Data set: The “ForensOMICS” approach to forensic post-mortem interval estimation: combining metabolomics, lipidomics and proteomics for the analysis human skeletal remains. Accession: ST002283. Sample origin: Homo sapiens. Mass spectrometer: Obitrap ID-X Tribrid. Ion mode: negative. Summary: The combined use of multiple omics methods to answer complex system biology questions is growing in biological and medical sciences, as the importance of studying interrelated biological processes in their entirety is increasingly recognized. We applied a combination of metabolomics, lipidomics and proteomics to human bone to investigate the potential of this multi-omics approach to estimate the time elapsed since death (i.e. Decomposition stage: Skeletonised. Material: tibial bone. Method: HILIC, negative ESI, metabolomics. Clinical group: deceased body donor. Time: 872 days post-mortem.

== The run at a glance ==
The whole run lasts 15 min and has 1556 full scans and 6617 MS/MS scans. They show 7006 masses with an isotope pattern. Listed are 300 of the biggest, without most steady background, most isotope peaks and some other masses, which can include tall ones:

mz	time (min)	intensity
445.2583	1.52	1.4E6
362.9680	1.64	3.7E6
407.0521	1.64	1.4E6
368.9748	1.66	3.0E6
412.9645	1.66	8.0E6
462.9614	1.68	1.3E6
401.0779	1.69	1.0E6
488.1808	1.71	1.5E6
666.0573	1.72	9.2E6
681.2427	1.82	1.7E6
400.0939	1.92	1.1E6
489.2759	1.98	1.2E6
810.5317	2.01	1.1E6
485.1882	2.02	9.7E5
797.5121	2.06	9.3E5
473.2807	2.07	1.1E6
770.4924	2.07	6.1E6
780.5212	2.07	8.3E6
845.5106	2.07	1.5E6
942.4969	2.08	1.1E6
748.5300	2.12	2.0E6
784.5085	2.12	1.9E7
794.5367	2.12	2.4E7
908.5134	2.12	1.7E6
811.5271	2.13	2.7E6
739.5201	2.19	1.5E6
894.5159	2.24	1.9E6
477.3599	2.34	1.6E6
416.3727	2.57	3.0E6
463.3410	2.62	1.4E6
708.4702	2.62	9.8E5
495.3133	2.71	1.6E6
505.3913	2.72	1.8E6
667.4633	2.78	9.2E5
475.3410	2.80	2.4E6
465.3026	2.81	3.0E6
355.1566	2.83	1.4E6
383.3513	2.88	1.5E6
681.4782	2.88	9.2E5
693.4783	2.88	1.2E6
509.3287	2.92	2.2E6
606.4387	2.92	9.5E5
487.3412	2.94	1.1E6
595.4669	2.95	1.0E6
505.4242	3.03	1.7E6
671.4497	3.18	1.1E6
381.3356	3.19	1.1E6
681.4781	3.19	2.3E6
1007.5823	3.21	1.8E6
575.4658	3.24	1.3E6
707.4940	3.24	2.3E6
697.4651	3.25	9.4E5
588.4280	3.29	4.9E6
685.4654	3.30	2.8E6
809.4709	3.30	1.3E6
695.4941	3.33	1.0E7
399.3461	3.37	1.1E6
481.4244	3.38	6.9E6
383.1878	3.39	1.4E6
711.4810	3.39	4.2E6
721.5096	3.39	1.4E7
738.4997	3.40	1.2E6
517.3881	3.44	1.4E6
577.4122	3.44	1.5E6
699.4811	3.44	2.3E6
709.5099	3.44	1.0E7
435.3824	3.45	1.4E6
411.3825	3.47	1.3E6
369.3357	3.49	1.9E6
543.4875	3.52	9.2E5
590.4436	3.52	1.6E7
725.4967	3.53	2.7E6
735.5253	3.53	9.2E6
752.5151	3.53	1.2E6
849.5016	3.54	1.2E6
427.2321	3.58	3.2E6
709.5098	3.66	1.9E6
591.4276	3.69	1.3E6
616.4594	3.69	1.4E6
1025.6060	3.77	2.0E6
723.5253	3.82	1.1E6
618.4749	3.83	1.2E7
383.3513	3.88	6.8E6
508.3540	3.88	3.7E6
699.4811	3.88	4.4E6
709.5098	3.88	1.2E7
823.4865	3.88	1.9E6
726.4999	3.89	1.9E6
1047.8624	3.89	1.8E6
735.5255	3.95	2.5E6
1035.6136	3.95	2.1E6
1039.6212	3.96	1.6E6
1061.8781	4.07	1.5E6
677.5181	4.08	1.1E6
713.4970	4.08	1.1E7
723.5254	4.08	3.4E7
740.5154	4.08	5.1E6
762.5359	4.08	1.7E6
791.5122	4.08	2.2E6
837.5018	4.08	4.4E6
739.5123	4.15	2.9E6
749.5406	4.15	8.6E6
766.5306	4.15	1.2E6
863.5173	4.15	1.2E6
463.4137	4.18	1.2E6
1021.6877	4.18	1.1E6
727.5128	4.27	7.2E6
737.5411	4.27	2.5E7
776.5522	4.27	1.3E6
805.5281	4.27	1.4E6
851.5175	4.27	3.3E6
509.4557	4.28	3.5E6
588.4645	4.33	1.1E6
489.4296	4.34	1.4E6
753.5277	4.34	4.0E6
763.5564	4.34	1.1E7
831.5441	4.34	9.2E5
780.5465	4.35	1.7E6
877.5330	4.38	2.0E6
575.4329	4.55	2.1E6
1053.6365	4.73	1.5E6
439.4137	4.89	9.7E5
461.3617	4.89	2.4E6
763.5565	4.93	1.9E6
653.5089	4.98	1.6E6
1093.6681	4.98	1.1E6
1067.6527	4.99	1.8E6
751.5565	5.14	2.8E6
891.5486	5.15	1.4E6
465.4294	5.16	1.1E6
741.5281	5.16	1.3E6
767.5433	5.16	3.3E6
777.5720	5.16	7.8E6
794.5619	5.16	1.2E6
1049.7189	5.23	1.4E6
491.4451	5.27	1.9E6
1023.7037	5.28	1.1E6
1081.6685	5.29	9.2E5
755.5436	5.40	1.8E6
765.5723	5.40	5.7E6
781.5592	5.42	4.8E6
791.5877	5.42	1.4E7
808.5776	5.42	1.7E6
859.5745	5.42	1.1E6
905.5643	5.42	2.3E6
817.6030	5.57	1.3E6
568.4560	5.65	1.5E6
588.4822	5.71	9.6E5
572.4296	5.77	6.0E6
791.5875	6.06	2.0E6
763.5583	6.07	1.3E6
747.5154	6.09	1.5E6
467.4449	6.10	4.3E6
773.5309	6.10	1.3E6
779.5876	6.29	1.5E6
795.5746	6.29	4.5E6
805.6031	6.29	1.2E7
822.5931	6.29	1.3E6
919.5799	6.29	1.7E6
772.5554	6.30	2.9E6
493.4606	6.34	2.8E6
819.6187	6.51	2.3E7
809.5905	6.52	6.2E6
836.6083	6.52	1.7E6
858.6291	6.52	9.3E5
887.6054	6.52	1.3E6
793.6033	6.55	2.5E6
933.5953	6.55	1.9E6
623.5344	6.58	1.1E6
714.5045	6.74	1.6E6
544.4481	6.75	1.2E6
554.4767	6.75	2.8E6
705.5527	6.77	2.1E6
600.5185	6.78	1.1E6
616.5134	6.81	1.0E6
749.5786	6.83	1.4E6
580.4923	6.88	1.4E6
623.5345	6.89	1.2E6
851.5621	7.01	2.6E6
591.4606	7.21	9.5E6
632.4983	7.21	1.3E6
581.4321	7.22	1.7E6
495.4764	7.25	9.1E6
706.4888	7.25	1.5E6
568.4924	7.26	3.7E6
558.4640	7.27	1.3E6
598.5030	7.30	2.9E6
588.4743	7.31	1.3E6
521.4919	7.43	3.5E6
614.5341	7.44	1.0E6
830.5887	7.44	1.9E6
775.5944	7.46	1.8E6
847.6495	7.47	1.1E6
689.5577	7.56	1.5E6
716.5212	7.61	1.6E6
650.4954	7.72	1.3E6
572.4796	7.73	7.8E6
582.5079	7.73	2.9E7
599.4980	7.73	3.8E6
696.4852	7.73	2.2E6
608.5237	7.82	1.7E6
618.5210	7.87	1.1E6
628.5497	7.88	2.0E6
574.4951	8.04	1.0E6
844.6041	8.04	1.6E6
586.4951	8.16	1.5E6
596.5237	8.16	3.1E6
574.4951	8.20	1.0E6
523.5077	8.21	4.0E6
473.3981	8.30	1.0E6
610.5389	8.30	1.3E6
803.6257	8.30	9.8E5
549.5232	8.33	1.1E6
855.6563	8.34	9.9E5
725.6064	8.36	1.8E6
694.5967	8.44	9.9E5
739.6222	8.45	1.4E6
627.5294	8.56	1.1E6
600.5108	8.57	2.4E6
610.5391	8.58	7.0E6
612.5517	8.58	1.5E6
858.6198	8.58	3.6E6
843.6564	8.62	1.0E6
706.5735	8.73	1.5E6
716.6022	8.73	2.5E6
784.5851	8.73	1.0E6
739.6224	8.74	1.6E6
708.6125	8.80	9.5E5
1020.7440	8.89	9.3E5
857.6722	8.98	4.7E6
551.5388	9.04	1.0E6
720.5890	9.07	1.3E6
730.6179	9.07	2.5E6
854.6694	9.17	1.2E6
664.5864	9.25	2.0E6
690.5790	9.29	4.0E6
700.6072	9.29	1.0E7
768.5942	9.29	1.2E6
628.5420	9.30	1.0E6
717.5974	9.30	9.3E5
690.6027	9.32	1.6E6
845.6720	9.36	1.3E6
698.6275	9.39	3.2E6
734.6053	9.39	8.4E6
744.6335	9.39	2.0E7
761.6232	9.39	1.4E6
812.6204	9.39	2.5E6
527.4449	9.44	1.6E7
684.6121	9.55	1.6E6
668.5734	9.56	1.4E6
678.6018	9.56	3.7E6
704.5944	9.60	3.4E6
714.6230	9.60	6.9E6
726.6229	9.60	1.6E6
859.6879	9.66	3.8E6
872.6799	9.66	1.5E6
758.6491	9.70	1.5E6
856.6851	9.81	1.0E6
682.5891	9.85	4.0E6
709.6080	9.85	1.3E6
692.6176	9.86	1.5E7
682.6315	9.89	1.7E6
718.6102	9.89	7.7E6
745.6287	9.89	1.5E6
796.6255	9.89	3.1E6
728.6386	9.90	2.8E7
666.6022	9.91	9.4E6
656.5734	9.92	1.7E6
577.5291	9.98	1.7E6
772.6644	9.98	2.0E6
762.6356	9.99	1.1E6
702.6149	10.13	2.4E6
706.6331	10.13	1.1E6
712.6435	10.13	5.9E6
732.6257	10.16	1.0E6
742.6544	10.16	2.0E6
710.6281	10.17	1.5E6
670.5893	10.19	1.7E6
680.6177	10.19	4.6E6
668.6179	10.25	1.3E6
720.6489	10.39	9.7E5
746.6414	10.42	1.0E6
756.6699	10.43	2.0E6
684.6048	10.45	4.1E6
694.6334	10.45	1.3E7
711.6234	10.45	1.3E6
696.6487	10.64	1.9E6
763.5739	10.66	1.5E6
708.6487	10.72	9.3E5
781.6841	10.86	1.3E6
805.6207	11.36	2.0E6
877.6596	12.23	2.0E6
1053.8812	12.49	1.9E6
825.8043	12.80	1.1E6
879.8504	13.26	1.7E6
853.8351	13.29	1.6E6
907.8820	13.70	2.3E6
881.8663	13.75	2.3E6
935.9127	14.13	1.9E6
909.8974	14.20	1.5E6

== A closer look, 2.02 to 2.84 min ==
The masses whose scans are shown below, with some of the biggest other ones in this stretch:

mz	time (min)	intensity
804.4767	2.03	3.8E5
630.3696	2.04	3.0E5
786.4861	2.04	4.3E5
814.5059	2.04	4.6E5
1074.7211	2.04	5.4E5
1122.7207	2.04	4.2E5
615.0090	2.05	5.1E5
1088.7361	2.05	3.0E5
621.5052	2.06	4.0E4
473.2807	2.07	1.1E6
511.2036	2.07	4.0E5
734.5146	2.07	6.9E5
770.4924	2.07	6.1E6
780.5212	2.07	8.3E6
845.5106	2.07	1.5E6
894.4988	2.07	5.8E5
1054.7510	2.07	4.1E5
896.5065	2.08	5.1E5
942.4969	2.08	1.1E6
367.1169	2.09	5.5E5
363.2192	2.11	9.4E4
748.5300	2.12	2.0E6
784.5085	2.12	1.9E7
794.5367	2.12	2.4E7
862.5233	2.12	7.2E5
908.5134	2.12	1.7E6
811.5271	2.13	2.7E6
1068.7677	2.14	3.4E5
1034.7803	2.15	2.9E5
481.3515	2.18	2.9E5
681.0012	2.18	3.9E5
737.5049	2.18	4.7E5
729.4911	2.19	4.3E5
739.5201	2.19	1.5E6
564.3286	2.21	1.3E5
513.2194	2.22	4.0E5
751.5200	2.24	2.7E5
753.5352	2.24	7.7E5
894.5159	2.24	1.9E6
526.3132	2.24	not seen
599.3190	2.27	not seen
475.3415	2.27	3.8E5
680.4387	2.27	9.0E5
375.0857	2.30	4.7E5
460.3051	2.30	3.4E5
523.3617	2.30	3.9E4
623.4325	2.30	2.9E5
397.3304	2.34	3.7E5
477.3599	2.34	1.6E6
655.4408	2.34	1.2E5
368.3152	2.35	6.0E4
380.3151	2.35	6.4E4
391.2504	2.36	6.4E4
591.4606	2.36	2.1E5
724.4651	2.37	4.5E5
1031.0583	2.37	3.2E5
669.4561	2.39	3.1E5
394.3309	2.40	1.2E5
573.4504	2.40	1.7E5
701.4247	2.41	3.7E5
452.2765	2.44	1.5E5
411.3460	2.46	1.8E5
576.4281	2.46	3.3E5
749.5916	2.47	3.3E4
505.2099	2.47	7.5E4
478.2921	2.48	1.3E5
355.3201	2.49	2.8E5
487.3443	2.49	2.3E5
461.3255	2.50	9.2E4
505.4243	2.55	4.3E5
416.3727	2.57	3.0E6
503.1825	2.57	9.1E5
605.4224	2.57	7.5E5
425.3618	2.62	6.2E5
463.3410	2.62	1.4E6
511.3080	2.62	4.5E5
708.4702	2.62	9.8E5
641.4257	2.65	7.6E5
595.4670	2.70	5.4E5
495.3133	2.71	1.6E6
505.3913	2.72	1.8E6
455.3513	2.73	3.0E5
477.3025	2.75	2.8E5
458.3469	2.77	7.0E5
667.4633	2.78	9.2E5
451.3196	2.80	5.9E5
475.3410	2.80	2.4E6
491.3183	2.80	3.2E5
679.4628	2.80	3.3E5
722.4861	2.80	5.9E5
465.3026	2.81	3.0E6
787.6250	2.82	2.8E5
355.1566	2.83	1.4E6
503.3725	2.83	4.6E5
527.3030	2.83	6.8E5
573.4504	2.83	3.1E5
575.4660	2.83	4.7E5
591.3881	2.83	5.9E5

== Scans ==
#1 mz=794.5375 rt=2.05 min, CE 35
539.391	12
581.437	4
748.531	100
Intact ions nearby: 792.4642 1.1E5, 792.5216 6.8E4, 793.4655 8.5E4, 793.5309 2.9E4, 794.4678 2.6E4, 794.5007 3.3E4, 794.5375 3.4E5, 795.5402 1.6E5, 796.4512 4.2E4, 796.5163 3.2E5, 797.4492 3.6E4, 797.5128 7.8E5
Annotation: Ion formula C40H72N7O9-; adduct and structure open. Confidence 0.98. Class: Carboxylic acids and derivatives.
Fragment ions:
748.531 = C39H70N7O7-
581.437 = C30H57N6O5-
539.391 = C27H51N6O5-

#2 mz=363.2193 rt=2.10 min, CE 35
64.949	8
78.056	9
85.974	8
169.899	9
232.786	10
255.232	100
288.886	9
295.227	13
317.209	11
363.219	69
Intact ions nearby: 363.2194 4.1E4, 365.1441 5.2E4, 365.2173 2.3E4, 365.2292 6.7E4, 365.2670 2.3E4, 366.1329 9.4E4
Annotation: Best ion formula, uncertain: C18H35O5S-. This scan alone may not settle the call. Confidence 0.70.
Chance of each structure for C18H36O5S [M-H]-:
2-hexadecanoyloxyethanesulfonic acid, CCCCCCCCCCCCCCCC(=O)OCCS(=O)(=O)O: 22%
1-hydroxyethylsulfonyl hexadecanoate, CCCCCCCCCCCCCCCC(=O)OS(=O)(=O)C(C)O: 4%
not listed: 74%
Fragment ions:
363.219 = C18H35O5S- precursor
295.227 = C18H31O3-
255.232 = C16H31O2-

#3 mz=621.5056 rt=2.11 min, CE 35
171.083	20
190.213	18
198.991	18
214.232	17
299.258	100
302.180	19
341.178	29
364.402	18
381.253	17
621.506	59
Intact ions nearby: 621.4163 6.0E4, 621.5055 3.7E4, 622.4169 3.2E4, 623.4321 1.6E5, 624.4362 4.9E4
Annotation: Ion formula C36H70NaO6-; adduct and structure open. Another ion of the same compound would help confirm this. The spectrum may be mixed.

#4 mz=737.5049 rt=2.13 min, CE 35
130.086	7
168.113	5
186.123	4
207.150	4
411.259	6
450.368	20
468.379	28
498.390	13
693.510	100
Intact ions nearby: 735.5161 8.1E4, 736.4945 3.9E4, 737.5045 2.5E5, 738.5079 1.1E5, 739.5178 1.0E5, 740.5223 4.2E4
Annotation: No confident formula. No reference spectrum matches.

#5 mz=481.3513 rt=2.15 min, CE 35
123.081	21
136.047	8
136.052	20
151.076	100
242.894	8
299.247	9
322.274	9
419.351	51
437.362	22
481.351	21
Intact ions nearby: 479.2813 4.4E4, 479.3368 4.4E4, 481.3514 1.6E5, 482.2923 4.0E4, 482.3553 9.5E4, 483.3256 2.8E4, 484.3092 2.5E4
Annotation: Ion formula C28H49O6-; adduct and structure open. Confidence 0.95.
Fragment ions:
481.351 = C28H49O6- precursor
437.362 = C27H49O4-
419.351 = C27H47O3-
151.076 = C9H11O2-
136.052 = C8H8O2-•
123.081 = C8H11O-

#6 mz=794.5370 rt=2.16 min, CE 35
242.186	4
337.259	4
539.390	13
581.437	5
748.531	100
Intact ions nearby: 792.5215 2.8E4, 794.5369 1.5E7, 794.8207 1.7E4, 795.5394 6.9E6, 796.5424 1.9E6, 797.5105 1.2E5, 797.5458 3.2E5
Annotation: Ion formula C40H72N7O9-; adduct and structure open. Confidence 0.98. Class: Carboxylic acids and derivatives.
Fragment ions:
748.531 = C39H70N7O7-
539.390 = C27H51N6O5-
337.259 = C18H33N4O2-
242.186 = C12H24N3O2-

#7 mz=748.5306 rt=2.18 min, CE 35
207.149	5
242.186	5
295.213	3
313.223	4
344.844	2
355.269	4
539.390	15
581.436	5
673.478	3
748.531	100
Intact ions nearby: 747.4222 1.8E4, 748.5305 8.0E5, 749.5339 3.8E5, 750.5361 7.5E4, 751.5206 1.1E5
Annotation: Comes out with scan 1, and together they fit one molecule, C39H71N7O7, as [M+HCOO]- there and [M-H]- here. The ion is then C39H70N7O7-.
Fragment ions:
748.531 = C39H70N7O7- precursor
581.436 = C30H57N6O5-
539.390 = C27H51N6O5-
355.269 = C18H35N4O3-
313.223 = C15H29N4O3-
295.213 = C15H27N4O2-
242.186 = C12H24N3O2-
207.149 = C12H19N2O-

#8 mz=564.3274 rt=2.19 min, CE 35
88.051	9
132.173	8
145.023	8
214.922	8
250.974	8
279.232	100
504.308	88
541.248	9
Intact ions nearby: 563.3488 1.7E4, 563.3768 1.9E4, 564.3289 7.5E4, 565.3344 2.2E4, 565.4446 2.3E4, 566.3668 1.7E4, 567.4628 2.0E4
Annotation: LPC 18:2, C26H50NO7P, [M+HCOO]-; lysophosphatidylcholine by its class-specific fragments. The chain is known only by its carbons and double bonds.
Fragment ions:
504.308 = C25H47NO7P-
279.232 = C18H31O2-

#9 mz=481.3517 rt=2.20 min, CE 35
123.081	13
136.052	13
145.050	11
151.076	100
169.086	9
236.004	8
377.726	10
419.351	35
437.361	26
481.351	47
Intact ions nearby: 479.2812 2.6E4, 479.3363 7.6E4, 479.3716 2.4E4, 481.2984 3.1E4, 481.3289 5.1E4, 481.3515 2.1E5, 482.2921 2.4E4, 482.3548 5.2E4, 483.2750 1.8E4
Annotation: Ion C28H49O6-, likely [M-H]- of C28H50O6; structure open. Confidence 0.72.
Fragment ions:
481.351 = C28H49O6- precursor
437.361 = C27H49O4-
419.351 = C27H47O3-
169.086 = C9H13O3-
151.076 = C9H11O2-
145.050 = C6H9O4-
136.052 = C8H8O2-•
123.081 = C8H11O-

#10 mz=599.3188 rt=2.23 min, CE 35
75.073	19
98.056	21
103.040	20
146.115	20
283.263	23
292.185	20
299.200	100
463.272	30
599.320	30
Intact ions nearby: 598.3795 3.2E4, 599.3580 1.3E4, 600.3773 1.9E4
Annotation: Ion C27H52O12P-, likely [M-H]- of C27H53O12P; structure open. This scan alone may not settle the call. Confidence 0.73.
Fragment ions:
599.320 = C27H52O12P- precursor
299.200 = C20H27O2-
283.263 = C18H35O2-
103.040 = C4H7O3-

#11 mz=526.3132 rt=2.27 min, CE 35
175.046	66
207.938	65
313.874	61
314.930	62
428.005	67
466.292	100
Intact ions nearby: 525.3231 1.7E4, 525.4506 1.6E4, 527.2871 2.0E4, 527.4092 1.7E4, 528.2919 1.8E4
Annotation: A weak lead: LPE 18:0, C23H48NO7P, [M+HCOO]-. Much of the strong signal is not assigned to this ion.

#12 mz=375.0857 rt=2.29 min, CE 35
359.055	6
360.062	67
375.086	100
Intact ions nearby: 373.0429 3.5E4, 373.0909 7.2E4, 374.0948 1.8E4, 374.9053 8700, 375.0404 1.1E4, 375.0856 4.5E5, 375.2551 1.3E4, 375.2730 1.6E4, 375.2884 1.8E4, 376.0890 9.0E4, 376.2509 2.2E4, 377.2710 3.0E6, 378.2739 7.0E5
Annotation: Ion C22H15O6-, likely [M-H]- of C22H16O6; structure open. Confidence 0.84.
Fragment ions:
375.086 = C22H15O6- precursor
360.062 = C21H12O6-•
359.055 = C21H11O6-

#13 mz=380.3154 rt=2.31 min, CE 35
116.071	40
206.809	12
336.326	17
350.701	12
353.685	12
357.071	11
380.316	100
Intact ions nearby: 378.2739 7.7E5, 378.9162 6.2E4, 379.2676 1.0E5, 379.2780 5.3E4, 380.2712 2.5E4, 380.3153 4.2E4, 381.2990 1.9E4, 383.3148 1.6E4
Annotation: A weak lead: FA 18:1 amide of valine, C23H43NO3, [M-H]-. Confidence 0.51.
Fragment ions:
380.316 = C23H42NO3- precursor
336.326 = C22H42NO-
116.071 = C5H10NO2-

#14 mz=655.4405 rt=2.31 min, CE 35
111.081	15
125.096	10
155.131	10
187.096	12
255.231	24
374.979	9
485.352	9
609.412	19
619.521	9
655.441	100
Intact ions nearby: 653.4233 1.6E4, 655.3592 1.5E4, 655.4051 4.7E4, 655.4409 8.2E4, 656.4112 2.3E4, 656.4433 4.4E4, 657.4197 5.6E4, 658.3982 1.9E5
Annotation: Ion formula C36H63O10-; adduct and structure open. This scan alone may not settle the call.

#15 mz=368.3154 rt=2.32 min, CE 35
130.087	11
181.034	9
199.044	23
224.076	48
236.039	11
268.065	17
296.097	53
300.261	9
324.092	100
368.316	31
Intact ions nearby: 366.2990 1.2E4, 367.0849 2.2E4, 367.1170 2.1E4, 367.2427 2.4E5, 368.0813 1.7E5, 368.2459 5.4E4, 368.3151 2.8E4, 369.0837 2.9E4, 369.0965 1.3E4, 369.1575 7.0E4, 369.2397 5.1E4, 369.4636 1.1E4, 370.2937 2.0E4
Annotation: Ion formula C22H42NO3-; adduct and structure open. This scan alone may not settle the call. Much of the strong signal is not assigned to this ion. The spectrum may be mixed.

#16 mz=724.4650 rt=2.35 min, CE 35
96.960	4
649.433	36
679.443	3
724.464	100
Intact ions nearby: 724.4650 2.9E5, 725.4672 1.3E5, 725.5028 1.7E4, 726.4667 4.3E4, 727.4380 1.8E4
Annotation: Mass differences fit C2H5NO2 to 649.433. Ranked ion formulas (unconfirmed): C36H70NO11S- 0.89. Under C36H70NO11S-: assigned ions: 679.443 C35H67O10S-, 649.433 C34H65O9S-, 96.960 HO4S-. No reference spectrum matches.

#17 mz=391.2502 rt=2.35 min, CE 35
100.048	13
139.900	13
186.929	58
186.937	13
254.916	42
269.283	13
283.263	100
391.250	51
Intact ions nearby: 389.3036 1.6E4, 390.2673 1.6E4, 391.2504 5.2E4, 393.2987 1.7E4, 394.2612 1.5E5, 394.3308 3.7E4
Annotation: Best ion formula, uncertain: C20H39O5S-. This scan alone may not settle the call.

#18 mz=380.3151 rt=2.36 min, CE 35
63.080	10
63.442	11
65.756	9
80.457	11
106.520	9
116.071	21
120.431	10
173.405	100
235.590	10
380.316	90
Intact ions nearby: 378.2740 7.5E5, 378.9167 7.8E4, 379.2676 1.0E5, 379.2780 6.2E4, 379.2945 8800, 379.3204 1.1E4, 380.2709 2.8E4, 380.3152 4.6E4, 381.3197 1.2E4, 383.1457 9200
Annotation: Ion formula C23H42NO3-; adduct and structure open. This scan alone may not settle the call. Much of the strong signal is not assigned to this ion.

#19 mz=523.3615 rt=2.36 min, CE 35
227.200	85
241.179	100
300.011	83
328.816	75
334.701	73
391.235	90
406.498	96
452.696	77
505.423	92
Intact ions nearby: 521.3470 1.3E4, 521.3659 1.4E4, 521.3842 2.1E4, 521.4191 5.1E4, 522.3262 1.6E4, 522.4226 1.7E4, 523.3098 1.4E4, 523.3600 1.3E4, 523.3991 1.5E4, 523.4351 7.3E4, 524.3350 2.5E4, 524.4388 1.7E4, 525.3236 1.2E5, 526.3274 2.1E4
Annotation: Ion formula C30H51O7-; adduct and structure open. This scan alone may not settle the call. The spectrum may be mixed.

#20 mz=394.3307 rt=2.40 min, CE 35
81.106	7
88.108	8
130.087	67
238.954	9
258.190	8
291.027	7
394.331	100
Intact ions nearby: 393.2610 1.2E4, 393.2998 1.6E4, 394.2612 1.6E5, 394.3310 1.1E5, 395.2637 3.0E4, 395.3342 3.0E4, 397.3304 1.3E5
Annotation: Best ion formula, uncertain: C24H44NO3-. Confidence 0.54. The spectrum may be mixed.
Fragment ions:
394.331 = C24H44NO3- precursor
130.087 = C6H12NO2-

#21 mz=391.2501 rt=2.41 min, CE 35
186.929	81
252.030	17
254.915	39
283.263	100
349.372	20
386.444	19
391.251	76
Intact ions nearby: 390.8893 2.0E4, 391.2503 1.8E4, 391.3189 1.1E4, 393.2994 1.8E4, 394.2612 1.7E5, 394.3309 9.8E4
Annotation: Best ion formula, uncertain: C20H39O5S-. This scan alone may not settle the call. The spectrum may be mixed.

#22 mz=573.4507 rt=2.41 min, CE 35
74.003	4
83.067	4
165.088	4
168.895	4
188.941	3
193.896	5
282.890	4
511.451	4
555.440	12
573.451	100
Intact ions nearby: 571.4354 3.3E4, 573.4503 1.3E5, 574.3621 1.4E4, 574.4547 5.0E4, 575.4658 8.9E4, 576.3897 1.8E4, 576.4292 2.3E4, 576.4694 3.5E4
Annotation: Best ion formula, uncertain: C36H61O5-. Another ion of the same compound would help confirm this.

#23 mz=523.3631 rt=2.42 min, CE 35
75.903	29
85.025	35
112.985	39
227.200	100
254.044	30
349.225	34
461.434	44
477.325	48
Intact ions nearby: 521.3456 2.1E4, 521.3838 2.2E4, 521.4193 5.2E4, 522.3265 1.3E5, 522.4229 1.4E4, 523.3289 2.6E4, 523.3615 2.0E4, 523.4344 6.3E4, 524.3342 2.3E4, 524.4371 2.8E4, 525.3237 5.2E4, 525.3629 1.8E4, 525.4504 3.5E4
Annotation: Ion formula C30H51O7-; adduct and structure open. This scan alone may not settle the call. The spectrum may be mixed.

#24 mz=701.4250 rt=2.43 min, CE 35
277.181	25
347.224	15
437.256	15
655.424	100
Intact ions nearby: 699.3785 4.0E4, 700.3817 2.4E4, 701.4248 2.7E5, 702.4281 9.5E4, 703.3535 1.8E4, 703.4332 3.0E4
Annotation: Best ion formula, uncertain: C40H61O10-. Another ion of the same compound would help confirm this.

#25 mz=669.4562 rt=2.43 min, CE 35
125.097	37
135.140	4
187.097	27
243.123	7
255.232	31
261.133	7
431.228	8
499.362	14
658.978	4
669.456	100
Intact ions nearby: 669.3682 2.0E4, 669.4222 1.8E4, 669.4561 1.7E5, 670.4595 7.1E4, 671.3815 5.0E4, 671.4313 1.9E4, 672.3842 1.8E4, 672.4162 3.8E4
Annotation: Best ion formula, uncertain: C37H65O10-.
Fragment ions:
669.456 = C37H65O10- precursor
499.362 = C28H51O7-
261.133 = C12H21O6-
255.232 = C16H31O2-
243.123 = C12H19O5-
187.097 = C9H15O4-
125.097 = C8H13O-

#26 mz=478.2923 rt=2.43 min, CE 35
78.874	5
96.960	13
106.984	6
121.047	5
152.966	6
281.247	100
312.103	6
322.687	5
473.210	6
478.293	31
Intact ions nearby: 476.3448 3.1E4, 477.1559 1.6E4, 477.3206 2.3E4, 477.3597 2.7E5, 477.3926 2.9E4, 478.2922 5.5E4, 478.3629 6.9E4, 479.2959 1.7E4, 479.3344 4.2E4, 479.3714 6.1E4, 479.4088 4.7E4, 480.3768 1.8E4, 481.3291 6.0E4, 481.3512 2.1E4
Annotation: A weak lead: LPE 18:1, C23H46NO7P, [M-H]-. Confidence 0.69. The spectrum may be mixed.
Fragment ions:
478.293 = C23H45NO7P- precursor
281.247 = C18H33O2-

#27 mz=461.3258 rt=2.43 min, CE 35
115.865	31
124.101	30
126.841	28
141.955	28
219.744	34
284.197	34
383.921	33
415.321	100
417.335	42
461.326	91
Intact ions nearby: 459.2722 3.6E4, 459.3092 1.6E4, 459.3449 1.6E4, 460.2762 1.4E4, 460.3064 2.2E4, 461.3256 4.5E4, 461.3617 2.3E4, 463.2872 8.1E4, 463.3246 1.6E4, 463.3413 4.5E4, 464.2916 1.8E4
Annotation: Ion formula C28H45O5-; adduct and structure open.

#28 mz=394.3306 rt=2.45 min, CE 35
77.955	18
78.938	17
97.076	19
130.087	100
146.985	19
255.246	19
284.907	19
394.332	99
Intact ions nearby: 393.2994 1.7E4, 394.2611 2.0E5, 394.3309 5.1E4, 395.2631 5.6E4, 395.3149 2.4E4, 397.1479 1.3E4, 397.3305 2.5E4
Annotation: Ion formula C24H44NO3-; adduct and structure open. This scan alone may not settle the call. The spectrum may be mixed.

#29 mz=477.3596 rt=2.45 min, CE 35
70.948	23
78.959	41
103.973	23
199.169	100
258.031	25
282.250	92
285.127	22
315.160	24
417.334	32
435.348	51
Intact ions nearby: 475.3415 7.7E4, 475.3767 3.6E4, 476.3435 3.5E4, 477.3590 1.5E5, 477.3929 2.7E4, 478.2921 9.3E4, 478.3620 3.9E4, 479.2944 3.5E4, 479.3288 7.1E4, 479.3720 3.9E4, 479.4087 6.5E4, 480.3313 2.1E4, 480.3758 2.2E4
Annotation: Mass differences fit C2H2O to 435.348. No confident formula. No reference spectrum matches.

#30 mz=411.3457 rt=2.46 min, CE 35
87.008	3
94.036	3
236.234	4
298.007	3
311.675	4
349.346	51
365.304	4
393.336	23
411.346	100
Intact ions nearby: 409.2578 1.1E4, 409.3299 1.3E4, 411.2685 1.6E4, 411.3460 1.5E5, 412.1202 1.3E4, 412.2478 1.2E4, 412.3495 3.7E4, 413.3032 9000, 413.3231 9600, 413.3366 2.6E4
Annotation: Best ion formula, uncertain: C25H47O4-. Confidence 0.65.
Fragment ions:
411.346 = C25H47O4- precursor
393.336 = C25H45O3-
365.304 = C23H41O3-
349.346 = C24H45O-
87.008 = C3H3O3-

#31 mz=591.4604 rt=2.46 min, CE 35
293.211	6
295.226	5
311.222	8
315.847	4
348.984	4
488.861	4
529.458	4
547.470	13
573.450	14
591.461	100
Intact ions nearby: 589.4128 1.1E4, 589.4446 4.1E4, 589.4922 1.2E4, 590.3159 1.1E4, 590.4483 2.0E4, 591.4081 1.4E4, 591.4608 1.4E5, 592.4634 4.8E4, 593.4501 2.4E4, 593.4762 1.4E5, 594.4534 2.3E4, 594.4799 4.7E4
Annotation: Best ion formula, uncertain: C36H63O6-.

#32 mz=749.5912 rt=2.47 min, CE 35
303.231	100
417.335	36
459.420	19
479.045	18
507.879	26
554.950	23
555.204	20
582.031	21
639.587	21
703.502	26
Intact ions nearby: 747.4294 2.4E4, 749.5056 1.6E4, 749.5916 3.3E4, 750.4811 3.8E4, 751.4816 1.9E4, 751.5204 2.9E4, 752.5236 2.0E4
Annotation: Best ion formula, uncertain: C45H81O8-.

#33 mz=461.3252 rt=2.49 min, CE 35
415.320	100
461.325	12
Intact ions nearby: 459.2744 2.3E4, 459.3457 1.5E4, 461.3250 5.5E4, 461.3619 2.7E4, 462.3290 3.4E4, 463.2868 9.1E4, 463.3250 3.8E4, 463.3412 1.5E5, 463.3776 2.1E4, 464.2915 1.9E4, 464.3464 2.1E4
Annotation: Ion formula C28H45O5-; adduct and structure open. Confidence 1.00. Class: Steroids and steroid derivatives.
Fragment ions:
461.325 = C28H45O5- precursor
415.320 = C27H43O3-

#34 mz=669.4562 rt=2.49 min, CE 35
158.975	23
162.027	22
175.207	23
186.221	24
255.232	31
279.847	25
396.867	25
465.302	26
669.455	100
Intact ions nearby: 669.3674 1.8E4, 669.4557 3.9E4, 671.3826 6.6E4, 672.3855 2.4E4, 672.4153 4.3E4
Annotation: Ion formula C37H65O10-; adduct and structure open. This scan alone may not settle the call.

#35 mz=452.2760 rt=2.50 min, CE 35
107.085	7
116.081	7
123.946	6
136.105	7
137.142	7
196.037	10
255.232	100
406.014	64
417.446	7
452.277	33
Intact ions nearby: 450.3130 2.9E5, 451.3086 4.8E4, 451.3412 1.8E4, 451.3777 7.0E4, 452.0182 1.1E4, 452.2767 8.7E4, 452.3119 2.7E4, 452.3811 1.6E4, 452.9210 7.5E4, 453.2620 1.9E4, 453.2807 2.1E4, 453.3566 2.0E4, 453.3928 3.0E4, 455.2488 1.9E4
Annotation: Best ion formula, uncertain: C21H43NO7P-. Confidence 0.55. The spectrum may be mixed.
Fragment ions:
452.277 = C21H43NO7P- precursor
255.232 = C16H31O2-
196.037 = C5H11NO5P-
107.085 = C8H11-

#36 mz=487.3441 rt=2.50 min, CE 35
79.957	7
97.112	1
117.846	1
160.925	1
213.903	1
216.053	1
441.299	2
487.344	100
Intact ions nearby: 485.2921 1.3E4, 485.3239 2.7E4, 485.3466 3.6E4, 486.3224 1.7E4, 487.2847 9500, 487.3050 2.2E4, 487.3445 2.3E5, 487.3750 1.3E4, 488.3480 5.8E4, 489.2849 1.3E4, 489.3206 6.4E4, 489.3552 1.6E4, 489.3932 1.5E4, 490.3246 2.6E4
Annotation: Ion formula C27H49O7-; adduct and structure open. The selected precursor is its M+2 isotope peak.

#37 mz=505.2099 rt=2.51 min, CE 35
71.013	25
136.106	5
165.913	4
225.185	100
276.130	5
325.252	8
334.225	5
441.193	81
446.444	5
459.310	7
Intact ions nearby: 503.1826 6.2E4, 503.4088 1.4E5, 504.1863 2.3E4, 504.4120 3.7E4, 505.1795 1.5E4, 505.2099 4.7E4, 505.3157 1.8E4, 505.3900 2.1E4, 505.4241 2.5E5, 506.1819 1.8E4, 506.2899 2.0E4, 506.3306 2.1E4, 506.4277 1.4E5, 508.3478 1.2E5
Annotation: Mass differences fit CH2O2 + H2O to 441.193. No confident formula. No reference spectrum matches. The spectrum may be mixed.

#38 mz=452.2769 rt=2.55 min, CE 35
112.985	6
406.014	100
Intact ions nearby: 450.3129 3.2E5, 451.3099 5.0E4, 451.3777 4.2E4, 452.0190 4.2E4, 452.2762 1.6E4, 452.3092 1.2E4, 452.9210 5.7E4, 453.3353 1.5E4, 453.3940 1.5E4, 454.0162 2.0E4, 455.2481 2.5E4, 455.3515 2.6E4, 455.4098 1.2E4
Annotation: Best ion formula, uncertain: C21H43NO7P-. This scan alone may not settle the call. Much of the strong signal is not assigned to this ion. The spectrum may be mixed.

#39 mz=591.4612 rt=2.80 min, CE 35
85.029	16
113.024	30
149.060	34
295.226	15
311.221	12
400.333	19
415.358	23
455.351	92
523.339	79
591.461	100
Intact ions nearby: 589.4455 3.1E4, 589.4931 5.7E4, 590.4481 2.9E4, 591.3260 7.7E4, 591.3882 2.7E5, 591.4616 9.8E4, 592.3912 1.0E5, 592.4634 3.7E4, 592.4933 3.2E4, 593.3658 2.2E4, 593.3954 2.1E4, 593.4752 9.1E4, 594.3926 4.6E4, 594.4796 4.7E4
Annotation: Best ion formula, uncertain: C36H63O6-. This scan alone may not settle the call. The spectrum may be mixed.

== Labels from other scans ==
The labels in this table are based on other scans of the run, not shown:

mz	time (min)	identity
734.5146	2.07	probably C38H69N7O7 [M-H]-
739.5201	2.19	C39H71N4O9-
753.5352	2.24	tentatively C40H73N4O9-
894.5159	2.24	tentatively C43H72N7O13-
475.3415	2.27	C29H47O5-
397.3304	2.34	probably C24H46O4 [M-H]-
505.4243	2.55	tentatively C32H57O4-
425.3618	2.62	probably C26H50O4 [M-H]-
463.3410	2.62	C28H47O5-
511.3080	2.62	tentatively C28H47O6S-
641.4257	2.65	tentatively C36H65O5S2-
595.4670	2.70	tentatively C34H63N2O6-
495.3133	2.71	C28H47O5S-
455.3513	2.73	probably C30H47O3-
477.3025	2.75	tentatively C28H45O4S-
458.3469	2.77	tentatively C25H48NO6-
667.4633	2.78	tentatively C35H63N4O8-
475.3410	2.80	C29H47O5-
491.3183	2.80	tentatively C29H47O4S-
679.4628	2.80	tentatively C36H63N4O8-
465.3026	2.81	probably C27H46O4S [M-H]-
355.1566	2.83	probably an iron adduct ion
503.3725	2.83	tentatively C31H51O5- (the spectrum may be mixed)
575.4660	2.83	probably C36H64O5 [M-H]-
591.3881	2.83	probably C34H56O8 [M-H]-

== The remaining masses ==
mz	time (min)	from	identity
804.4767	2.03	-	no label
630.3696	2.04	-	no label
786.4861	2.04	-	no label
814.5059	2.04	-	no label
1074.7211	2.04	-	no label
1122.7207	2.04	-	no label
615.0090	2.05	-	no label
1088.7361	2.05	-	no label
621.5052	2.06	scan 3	probably C36H70NaO6- (the spectrum may be mixed)
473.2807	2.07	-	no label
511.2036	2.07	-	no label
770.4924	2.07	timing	probably [M+Cl]- of the molecule that gives 734.5146 (C38H69N7O7)
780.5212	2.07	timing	probably [M+HCOO]- of the molecule that gives 734.5146 (C38H69N7O7)
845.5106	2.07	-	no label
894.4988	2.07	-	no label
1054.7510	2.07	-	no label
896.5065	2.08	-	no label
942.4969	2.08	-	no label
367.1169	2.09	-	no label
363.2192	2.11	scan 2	tentatively C18H35O5S-
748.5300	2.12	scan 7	probably C39H71N7O7 [M-H]-
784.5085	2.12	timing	probably [M+Cl]- of the molecule that gives 748.5300 (C39H71N7O7)
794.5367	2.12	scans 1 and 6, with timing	probably [M+HCOO]- of the molecule that gives 748.5300 (C39H71N7O7)
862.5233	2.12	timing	probably [M+CF3COO]- of the molecule that gives 748.5300 (C39H71N7O7)
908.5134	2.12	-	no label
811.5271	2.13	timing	probably [M+NO3]- of the molecule that gives 748.5300 (C39H71N7O7)
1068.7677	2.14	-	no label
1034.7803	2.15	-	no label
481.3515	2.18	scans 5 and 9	probably C28H50O6 [M-H]-
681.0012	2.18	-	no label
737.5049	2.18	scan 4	no label
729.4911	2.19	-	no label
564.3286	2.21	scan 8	LPC 18:2, C26H50NO7P [M+HCOO]-
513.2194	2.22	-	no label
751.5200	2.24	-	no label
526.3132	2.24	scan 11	tentatively LPE 18:0, C23H48NO7P [M+HCOO]- (the spectrum may be mixed) (not in the survey scan, so doubtful)
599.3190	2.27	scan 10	probably C27H53O12P [M-H]- (not in the survey scan, so doubtful)
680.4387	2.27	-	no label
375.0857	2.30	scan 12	probably C22H16O6 [M-H]-
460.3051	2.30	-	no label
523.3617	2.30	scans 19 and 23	probably C30H51O7- (the spectrum may be mixed)
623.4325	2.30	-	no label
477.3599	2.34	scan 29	no label
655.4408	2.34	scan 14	probably C36H63O10-
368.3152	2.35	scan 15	probably C22H42NO3- (the spectrum may be mixed)
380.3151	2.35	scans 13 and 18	tentatively FA 18:1 amide of valine, C23H43NO3 [M-H]-
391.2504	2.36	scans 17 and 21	tentatively C20H39O5S-
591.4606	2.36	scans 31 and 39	tentatively C36H63O6-
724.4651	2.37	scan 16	no label
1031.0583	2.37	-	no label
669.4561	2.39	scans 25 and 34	tentatively C37H65O10-
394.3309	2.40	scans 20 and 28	tentatively C24H44NO3- (the spectrum may be mixed)
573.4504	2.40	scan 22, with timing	C36H61O5-, probably an in-source fragment of the molecule that gives 591.4606 (tentatively C36H63O6-)
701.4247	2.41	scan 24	tentatively C40H61O10-
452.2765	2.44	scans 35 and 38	tentatively C21H43NO7P- (the spectrum may be mixed)
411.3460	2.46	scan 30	tentatively C25H47O4-
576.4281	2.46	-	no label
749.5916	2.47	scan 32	tentatively C45H81O8-
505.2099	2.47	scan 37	no label
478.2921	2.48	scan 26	tentatively LPE 18:1, C23H46NO7P [M-H]- (the spectrum may be mixed)
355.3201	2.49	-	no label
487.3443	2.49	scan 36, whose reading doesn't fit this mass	no label
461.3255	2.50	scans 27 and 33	probably C28H45O5-
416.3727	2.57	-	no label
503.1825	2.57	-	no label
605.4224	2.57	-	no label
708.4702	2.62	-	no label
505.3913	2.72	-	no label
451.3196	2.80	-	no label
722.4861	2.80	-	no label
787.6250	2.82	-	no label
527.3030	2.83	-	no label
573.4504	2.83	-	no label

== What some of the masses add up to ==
- At 2.07 min, 3 masses probably come from one molecule, C38H69N7O7: 734.5146 [M-H]-, 780.5212 [M+HCOO]- and 770.4924 [M+Cl]-.
- At 2.12 min, 5 masses probably come from one molecule, C39H71N7O7: 748.5300 [M-H]-, 794.5367 [M+HCOO]-, 784.5085 [M+Cl]-, 811.5271 [M+NO3]- and 862.5233 [M+CF3COO]-.